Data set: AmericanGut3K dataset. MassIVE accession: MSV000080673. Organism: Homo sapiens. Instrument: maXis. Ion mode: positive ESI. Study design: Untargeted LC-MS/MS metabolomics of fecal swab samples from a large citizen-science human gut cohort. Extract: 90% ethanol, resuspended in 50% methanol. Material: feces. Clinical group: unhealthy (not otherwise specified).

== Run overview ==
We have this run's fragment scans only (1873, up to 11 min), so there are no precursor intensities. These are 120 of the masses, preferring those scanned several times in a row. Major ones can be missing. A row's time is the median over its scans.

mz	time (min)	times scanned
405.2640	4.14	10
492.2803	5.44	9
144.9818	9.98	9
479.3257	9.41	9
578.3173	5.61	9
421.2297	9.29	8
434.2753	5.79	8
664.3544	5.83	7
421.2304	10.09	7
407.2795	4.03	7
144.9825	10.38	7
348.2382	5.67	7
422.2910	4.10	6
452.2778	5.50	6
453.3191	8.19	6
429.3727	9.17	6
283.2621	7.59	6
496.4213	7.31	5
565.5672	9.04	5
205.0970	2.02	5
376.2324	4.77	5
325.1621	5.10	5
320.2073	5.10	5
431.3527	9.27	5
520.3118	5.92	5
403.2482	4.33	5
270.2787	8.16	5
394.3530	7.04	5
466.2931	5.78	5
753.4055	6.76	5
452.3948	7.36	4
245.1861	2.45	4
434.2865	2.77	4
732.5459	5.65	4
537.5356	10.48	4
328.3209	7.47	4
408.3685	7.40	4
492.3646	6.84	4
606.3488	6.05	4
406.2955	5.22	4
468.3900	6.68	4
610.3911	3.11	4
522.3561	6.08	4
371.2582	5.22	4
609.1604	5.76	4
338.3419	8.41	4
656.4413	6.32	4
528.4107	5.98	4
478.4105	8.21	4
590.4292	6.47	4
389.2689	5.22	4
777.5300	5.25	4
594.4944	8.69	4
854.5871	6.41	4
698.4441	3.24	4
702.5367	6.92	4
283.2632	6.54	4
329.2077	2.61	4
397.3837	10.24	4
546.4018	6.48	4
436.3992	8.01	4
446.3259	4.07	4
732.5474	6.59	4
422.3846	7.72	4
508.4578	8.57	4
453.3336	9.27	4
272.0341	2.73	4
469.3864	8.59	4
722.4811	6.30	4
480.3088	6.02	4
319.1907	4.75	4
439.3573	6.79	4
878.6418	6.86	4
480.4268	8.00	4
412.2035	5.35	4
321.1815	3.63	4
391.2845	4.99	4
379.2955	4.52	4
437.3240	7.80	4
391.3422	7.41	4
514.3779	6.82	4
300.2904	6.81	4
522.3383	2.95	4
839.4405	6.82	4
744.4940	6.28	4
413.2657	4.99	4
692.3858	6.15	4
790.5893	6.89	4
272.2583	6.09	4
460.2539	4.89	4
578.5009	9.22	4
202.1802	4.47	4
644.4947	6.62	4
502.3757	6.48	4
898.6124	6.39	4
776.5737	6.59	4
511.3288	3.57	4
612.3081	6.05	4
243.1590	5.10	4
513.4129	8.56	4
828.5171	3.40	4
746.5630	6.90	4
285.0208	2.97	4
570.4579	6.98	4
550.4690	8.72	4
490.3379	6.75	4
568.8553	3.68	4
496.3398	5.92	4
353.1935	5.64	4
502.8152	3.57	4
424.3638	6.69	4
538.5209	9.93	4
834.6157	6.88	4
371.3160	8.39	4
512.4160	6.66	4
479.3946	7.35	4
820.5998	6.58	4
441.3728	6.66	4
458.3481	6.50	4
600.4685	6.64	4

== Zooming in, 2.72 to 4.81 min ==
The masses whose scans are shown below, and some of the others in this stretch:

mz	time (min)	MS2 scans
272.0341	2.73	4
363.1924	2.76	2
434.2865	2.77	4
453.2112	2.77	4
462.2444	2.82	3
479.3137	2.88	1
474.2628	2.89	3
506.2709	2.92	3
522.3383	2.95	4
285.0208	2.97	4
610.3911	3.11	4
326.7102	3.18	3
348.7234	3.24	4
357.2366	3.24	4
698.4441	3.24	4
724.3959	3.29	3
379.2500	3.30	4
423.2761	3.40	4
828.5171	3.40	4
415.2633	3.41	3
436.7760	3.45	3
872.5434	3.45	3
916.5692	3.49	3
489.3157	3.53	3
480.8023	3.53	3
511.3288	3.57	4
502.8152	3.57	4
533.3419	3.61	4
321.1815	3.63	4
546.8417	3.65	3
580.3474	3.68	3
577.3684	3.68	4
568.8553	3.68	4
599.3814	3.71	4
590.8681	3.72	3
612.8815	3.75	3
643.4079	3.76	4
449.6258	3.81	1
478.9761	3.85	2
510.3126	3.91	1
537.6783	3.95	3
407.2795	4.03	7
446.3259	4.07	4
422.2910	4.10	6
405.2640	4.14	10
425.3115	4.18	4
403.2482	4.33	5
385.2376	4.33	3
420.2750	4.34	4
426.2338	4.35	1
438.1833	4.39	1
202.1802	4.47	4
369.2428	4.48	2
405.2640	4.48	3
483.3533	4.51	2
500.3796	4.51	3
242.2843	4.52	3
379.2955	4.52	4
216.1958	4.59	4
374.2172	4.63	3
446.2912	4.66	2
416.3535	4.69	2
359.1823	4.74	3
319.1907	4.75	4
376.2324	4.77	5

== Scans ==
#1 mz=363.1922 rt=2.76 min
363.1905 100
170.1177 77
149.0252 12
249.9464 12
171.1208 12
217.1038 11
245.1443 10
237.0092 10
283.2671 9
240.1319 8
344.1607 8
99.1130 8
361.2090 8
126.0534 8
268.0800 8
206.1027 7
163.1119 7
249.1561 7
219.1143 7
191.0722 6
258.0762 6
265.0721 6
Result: Best ion formula, uncertain: C19H27N2O5+. A better scan would help confirm this.

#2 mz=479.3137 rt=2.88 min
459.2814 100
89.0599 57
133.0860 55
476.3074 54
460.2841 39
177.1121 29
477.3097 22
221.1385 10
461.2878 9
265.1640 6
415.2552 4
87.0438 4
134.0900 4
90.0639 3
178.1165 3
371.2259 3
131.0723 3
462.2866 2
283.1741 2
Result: By mass alone: 89.0599 C4H9O2+. Commonly read as 89.0599 (polyethylene glycol unit), though other structures fit.

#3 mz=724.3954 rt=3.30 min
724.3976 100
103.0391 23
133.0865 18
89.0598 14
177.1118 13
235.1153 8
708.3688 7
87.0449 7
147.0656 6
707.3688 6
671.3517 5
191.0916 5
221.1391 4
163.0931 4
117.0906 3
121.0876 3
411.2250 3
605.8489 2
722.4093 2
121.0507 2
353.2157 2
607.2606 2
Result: Mass differences fit NH3 to 707.3688. By mass alone: 103.0391 C4H7O3+, 89.0598 C4H9O2+. Commonly read as 89.0598 (polyethylene glycol unit), though other structures fit.

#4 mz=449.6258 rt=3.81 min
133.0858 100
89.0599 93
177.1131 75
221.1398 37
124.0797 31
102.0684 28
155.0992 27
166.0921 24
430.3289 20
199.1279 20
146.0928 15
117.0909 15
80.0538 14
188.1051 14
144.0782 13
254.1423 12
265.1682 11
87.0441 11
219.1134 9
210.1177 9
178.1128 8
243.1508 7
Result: By mass alone: 89.0599 C4H9O2+, 87.0441 C4H7O2+. Commonly read as 89.0599 (polyethylene glycol unit), though other structures fit.

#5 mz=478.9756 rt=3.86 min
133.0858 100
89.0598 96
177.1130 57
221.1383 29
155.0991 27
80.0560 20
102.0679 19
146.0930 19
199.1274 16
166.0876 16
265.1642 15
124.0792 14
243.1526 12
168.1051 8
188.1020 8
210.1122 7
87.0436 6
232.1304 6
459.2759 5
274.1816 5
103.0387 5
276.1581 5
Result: By mass alone: 103.0387 C4H7O3+, 89.0598 C4H9O2+, 87.0436 C4H7O2+. Commonly read as 89.0598 (polyethylene glycol unit), though other structures fit.

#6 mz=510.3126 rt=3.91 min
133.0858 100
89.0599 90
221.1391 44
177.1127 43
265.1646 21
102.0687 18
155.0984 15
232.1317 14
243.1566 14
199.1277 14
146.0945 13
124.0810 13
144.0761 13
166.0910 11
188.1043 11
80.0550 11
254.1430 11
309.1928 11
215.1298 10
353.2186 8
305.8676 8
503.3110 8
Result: By mass alone: 144.0761 C5H10N3O2+, 89.0599 C4H9O2+. Commonly read as 89.0599 (polyethylene glycol unit), though other structures fit.

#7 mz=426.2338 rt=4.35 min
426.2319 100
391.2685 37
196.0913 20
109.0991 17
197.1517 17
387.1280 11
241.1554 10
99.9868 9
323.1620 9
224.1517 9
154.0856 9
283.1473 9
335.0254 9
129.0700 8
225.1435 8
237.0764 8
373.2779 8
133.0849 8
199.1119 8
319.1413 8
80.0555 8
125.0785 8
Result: By mass alone: 129.0700 C10H9+.

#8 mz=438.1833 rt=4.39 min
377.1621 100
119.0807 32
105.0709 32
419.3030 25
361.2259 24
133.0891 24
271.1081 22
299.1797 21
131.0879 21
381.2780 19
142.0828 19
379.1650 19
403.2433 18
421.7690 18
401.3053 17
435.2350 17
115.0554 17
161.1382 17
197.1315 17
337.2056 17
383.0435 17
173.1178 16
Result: By mass alone: 173.1178 C9H17O3+.

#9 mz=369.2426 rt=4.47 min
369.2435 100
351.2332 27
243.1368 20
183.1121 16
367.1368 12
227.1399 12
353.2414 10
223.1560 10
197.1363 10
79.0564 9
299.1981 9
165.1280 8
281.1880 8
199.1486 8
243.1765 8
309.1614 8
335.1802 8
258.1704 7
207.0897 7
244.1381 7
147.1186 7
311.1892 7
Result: The ion is C24H33O3+. Possibly formed in the source.

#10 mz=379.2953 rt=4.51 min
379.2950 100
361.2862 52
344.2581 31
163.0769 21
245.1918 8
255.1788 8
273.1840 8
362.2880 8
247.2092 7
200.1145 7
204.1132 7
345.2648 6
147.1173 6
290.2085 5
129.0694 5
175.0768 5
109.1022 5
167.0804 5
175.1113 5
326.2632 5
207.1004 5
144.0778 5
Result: Best ion formula, uncertain: C22H39N2O3+. (p = 0.89).
Annotated peaks: 109.1022 C8H13+ | 129.0694 C10H9+ | 147.1173 C11H15+ | 175.1113 C12H15O+ | 344.2581 C22H34NO2+ (loss of H2O + NH3) | 361.2862 C22H37N2O2+ (loss of H2O) | 379.2950 precursor

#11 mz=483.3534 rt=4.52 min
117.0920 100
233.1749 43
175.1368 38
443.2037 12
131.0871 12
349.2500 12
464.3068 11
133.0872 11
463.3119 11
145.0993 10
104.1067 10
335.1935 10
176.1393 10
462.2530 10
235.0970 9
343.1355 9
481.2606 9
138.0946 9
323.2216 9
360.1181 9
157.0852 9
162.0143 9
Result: [M+H]+ of C24H50O9; best candidate, uncertain: PPG (8), CC(O)COC(C)COC(C)COC(C)COC(C)COC(C)COC(C)COC(C)CO. (p = 0.52). Class: Organooxygen compounds.
Ranked candidates for C24H50O9 [M+H]+: 0.52 PPG (8), CC(O)COC(C)COC(C)COC(C)COC(C)COC(C)COC(C)COC(C)CO | 0.05 CC(O)COC(C)COC(C)COC(C)COCC(C)OCC(C)OCC(C)OCC(C)O | 0.43 other
Annotated peaks: 117.0920 C6H13O2+ | 157.0852 C8H13O3+ | 233.1749 C12H25O4+

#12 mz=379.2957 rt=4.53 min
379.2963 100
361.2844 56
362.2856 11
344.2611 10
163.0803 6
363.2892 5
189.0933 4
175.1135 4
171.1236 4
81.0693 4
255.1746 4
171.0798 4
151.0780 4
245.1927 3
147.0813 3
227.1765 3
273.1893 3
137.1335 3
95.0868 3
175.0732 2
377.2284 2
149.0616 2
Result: Best ion formula, uncertain: C22H39N2O3+. A better scan would help confirm this. (p = 0.81).
Annotated peaks: 81.0693 C6H9+ | 137.1335 C10H17+ | 147.0813 C10H11O+ | 171.0798 C12H11O+ | 227.1765 C12H23N2O2+ (loss of C10H16O) | 361.2844 C22H37N2O2+ (loss of H2O) | 379.2963 precursor

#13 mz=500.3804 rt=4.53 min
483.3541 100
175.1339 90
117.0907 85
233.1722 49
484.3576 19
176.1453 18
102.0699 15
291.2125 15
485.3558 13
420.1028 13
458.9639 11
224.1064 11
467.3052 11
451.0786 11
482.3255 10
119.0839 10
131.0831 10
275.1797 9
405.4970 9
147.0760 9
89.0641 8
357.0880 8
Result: Comes out with scan 11, and the two masses fit one molecule, C24H50O9, as [M+H]+ there and [M+NH4]+ here. Without that clue: Mass differences fit NH3 to 483.3541. Formula candidates: C28H51N3NaO3+, score 0.95. Top candidate: [M+Na]+ of C28H51N3O3. If C28H51N3NaO3+: assigned product ions: 483.3541 C28H48N2NaO3+, 275.1797 C21H23+, 224.1064 C15H14NO+, 175.1339 C9H19O3+, 147.0760 C5H11N2O3+, 117.0907 C6H13O2+.

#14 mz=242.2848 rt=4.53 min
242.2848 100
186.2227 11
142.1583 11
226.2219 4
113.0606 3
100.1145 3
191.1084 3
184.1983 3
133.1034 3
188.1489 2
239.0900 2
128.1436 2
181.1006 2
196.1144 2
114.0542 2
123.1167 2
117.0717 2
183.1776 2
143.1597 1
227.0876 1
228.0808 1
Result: [M]+ of C16H36N: Tetrabutylammonium, CCCC[N+](CCCC)(CCCC)CCCC, or an isomer much like it.

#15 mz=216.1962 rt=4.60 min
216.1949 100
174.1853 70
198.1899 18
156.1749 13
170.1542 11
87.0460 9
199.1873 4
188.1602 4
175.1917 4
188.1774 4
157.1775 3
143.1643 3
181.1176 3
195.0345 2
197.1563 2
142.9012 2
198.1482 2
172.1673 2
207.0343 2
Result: C12H26NO2+; most likely C12H25NO2 as [M+H]+. No structure assigned. A better scan would help confirm this. (p = 0.89).
Ranked candidates for C12H25NO2 [M+H]+: 0.13 CC(=O)NCCCCCCCCCCO (in silico) | 0.05 CCCCCCCCN(CCO)C(C)=O (in silico) | 0.82 other
Annotated peaks: 156.1749 C10H22N+ (loss of C2H4O2) | 170.1542 C10H20NO+ (loss of C2H6O) | 174.1853 C10H24NO+ (loss of C2H2O) | 216.1949 precursor

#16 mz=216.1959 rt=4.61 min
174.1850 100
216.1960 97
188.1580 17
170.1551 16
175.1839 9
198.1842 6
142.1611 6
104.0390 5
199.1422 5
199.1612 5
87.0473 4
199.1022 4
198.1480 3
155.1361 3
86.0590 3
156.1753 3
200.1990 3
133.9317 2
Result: C12H26NO2+; most likely C12H25NO2 as [M+H]+. No structure assigned. A better scan would help confirm this. (p = 0.89).
Ranked candidates for C12H25NO2 [M+H]+: 0.13 CC(=O)NCCCCCCCCCCO (in silico) | 0.05 CCCCCCCCN(CCO)C(C)=O (in silico) | 0.82 other
Annotated peaks: 174.1850 C10H24NO+ (loss of C2H2O) | 216.1960 precursor

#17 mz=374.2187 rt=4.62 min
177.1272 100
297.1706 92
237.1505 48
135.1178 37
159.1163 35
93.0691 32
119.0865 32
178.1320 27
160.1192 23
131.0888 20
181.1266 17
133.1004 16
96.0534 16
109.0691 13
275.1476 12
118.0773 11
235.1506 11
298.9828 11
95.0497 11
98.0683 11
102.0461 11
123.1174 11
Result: The ion is C18H32NO7+. A better scan would help confirm this. (p = 0.95).
Annotated peaks: 93.0691 C7H9+ | 95.0497 C6H7O+ | 102.0461 C8H6+• | 118.0773 C9H10+• | 119.0865 C9H11+ | 123.1174 C9H15+ | 135.1178 C10H15+ | 159.1163 C12H15+ | 177.1272 C12H17O+ (loss of C6H15NO6) | 237.1505 C17H19N+• | 297.1706 C16H25O5+ (loss of C2H7NO2)

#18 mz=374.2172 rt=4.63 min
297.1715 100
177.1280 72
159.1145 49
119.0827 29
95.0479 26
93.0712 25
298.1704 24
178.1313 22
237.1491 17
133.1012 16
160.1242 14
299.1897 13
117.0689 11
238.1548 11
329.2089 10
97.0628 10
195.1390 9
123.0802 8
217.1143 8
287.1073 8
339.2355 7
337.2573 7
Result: Best ion formula, uncertain: C18H32NO7+.

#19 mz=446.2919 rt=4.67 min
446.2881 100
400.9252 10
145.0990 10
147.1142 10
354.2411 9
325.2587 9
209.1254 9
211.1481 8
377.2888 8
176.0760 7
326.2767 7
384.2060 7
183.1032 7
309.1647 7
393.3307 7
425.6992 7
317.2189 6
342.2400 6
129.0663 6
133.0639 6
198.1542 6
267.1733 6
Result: Best ion formula, uncertain: C26H40NO5+. A better scan would help confirm this.

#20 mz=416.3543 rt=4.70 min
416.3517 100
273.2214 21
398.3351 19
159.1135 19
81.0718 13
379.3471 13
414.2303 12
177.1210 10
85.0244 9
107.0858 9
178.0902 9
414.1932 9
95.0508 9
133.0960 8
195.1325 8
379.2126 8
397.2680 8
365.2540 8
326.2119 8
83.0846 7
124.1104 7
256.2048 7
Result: Best ion formula, uncertain: C27H46NO2+. A better scan would help confirm this.

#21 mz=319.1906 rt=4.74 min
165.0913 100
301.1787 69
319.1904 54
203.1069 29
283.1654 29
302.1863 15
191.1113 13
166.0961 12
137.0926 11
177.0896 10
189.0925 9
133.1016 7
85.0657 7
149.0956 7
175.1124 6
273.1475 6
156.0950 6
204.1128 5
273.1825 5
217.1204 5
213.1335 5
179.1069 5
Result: The ion is C19H27O4+. A better scan would help confirm this. (p = 0.97).
Annotated peaks: 85.0657 C5H9O+ | 149.0956 C10H13O+ (loss of C9H14O3) | 165.0913 C10H13O2+ (loss of C9H14O2) | 175.1124 C12H15O+ (loss of C7H12O3) | 179.1069 C11H15O2+ (loss of C8H12O2) | 203.1069 C13H15O2+ (loss of C6H12O2) | 273.1475 C17H21O3+ (loss of C2H6O) | 301.1787 C19H25O3+ (loss of H2O) | 319.1904 precursor

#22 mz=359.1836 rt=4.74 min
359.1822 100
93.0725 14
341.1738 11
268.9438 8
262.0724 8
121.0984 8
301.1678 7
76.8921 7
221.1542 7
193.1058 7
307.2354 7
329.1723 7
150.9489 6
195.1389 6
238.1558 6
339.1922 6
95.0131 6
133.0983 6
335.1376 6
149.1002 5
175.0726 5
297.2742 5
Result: Best ion formula, uncertain: C19H28NaO5+. The call may need more than this one scan.

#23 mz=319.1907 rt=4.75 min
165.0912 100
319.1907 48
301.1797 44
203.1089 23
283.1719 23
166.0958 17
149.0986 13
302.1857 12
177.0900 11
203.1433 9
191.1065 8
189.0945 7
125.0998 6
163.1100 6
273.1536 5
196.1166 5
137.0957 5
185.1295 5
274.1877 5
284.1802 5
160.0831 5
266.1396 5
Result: The ion is C19H27O4+. A better scan would help confirm this. (p = 0.95).
Annotated peaks: 137.0957 C9H13O+ (loss of C10H14O3) | 165.0912 C10H13O2+ (loss of C9H14O2) | 191.1065 C12H15O2+ (loss of C7H12O2) | 203.1433 C14H19O+ (loss of C5H8O3) | 301.1797 C19H25O3+ (loss of H2O) | 319.1907 precursor

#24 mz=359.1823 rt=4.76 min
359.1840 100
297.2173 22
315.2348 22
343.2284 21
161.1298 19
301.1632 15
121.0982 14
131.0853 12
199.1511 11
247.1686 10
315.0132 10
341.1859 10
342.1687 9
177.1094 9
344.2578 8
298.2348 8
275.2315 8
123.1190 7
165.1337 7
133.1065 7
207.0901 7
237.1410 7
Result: By mass alone: 131.0853 C10H11+.

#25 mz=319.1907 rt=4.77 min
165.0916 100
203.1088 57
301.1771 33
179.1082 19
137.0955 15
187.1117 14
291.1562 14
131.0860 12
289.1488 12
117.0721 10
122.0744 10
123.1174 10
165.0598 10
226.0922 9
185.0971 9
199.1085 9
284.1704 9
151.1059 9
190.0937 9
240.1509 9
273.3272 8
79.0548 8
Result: The ion is C19H27O4+.

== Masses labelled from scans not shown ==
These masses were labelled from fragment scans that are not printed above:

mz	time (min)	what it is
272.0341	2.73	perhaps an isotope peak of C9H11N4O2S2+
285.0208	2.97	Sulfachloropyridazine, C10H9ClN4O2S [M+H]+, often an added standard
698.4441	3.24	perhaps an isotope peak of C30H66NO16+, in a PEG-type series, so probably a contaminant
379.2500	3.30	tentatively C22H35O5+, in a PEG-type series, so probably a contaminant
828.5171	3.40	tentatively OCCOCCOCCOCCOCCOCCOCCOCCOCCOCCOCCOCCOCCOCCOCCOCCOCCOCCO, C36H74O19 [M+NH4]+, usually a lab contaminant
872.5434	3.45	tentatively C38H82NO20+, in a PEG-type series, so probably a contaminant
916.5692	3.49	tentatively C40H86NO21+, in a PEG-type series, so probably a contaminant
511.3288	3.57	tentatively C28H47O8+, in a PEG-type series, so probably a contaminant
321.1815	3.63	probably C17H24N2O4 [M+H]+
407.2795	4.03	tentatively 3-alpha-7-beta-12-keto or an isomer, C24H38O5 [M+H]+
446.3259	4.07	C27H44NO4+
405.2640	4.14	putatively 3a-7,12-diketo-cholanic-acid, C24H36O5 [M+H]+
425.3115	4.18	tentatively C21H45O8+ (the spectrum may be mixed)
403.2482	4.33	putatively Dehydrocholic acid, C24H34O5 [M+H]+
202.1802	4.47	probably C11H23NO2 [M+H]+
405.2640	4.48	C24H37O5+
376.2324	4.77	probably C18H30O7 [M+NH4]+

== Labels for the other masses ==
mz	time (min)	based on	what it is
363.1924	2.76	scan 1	tentatively C19H27N2O5+
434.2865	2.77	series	probably a PEG-type polymer or detergent, one of a series with steps of C2H4O
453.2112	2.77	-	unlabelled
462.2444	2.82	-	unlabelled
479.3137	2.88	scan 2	unlabelled
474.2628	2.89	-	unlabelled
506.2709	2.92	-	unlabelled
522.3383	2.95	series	probably a PEG-type polymer or detergent, one of a series with steps of C2H4O
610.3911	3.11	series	probably a PEG-type polymer or detergent, one of a series with steps of C2H4O
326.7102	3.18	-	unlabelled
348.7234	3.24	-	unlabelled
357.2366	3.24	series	probably a PEG-type polymer or detergent, one of a series with steps of C2H4O
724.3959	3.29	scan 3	unlabelled
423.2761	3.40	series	probably a PEG-type polymer or detergent, one of a series with steps of C2H4O
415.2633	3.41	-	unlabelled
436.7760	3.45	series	probably a PEG-type polymer or detergent, one of a series with steps of C2H4O
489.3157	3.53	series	probably a PEG-type polymer or detergent, one of a series with steps of C2H4O
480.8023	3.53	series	probably a PEG-type polymer or detergent, one of a series with steps of C2H4O
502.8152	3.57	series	probably a PEG-type polymer or detergent, one of a series with steps of C2H4O
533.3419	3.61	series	probably a PEG-type polymer or detergent, one of a series with steps of C2H4O
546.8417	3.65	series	probably a PEG-type polymer or detergent, one of a series with steps of C2H4O
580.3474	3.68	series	probably a PEG-type polymer or detergent, one of a series with steps of C2H4O
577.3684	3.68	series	probably a PEG-type polymer or detergent, one of a series with steps of C2H4O
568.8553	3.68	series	probably a PEG-type polymer or detergent, one of a series with steps of C2H4O
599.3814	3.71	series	probably a PEG-type polymer or detergent, one of a series with steps of C2H4O
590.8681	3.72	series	probably a PEG-type polymer or detergent, one of a series with steps of C2H4O
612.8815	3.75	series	probably a PEG-type polymer or detergent, one of a series with steps of C2H4O
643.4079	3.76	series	probably a PEG-type polymer or detergent, one of a series with steps of C2H4O
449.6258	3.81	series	probably a PEG-type polymer or detergent, one of a series with steps of C2H4O
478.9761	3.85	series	probably a PEG-type polymer or detergent, one of a series with steps of C2H4O
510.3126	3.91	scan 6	unlabelled
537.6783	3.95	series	probably a PEG-type polymer or detergent, one of a series with steps of C2H4O
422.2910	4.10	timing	probably [M+NH4]+ of the molecule that gives 405.2640 (putatively 3a-7,12-diketo-cholanic-acid)
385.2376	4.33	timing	probably [M+H-H2O]+ of the molecule that gives 403.2482 (putatively Dehydrocholic acid)
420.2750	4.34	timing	probably [M+NH4]+ of the molecule that gives 403.2482 (putatively Dehydrocholic acid)
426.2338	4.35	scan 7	unlabelled
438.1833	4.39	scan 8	unlabelled
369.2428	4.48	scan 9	probably C24H33O3+
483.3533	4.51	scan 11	tentatively PPG (8), C24H50O9 [M+H]+, usually a lab contaminant
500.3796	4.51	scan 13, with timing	probably [M+NH4]+ of the molecule that gives 483.3533 (tentatively PPG (8)), usually a lab contaminant
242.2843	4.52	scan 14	likely Tetrabutylammonium or an isomer, C16H36N [M]+, usually a lab contaminant
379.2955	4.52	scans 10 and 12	tentatively C22H39N2O3+
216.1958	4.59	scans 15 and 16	probably C12H25NO2 [M+H]+
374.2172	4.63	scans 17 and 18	probably C18H32NO7+
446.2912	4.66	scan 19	tentatively C26H40NO5+
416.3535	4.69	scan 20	tentatively C27H46NO2+
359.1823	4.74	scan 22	tentatively C19H28NaO5+
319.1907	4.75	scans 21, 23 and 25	probably C19H27O4+

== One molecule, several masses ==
- At 4.14 min, 2 masses probably come from one molecule, putatively 3a-7,12-diketo-cholanic-acid (C24H36O5): 405.2640 [M+H]+ and 422.2910 [M+NH4]+.
- At 4.33 min, 3 masses probably come from one molecule, putatively Dehydrocholic acid (C24H34O5): 403.2482 [M+H]+, 420.2750 [M+NH4]+ and 385.2376 [M+H-H2O]+.
- At 4.51 min, 2 masses probably come from one molecule, tentatively PPG (8) (C24H50O9), usually a lab contaminant: 483.3533 [M+H]+ and 500.3796 [M+NH4]+.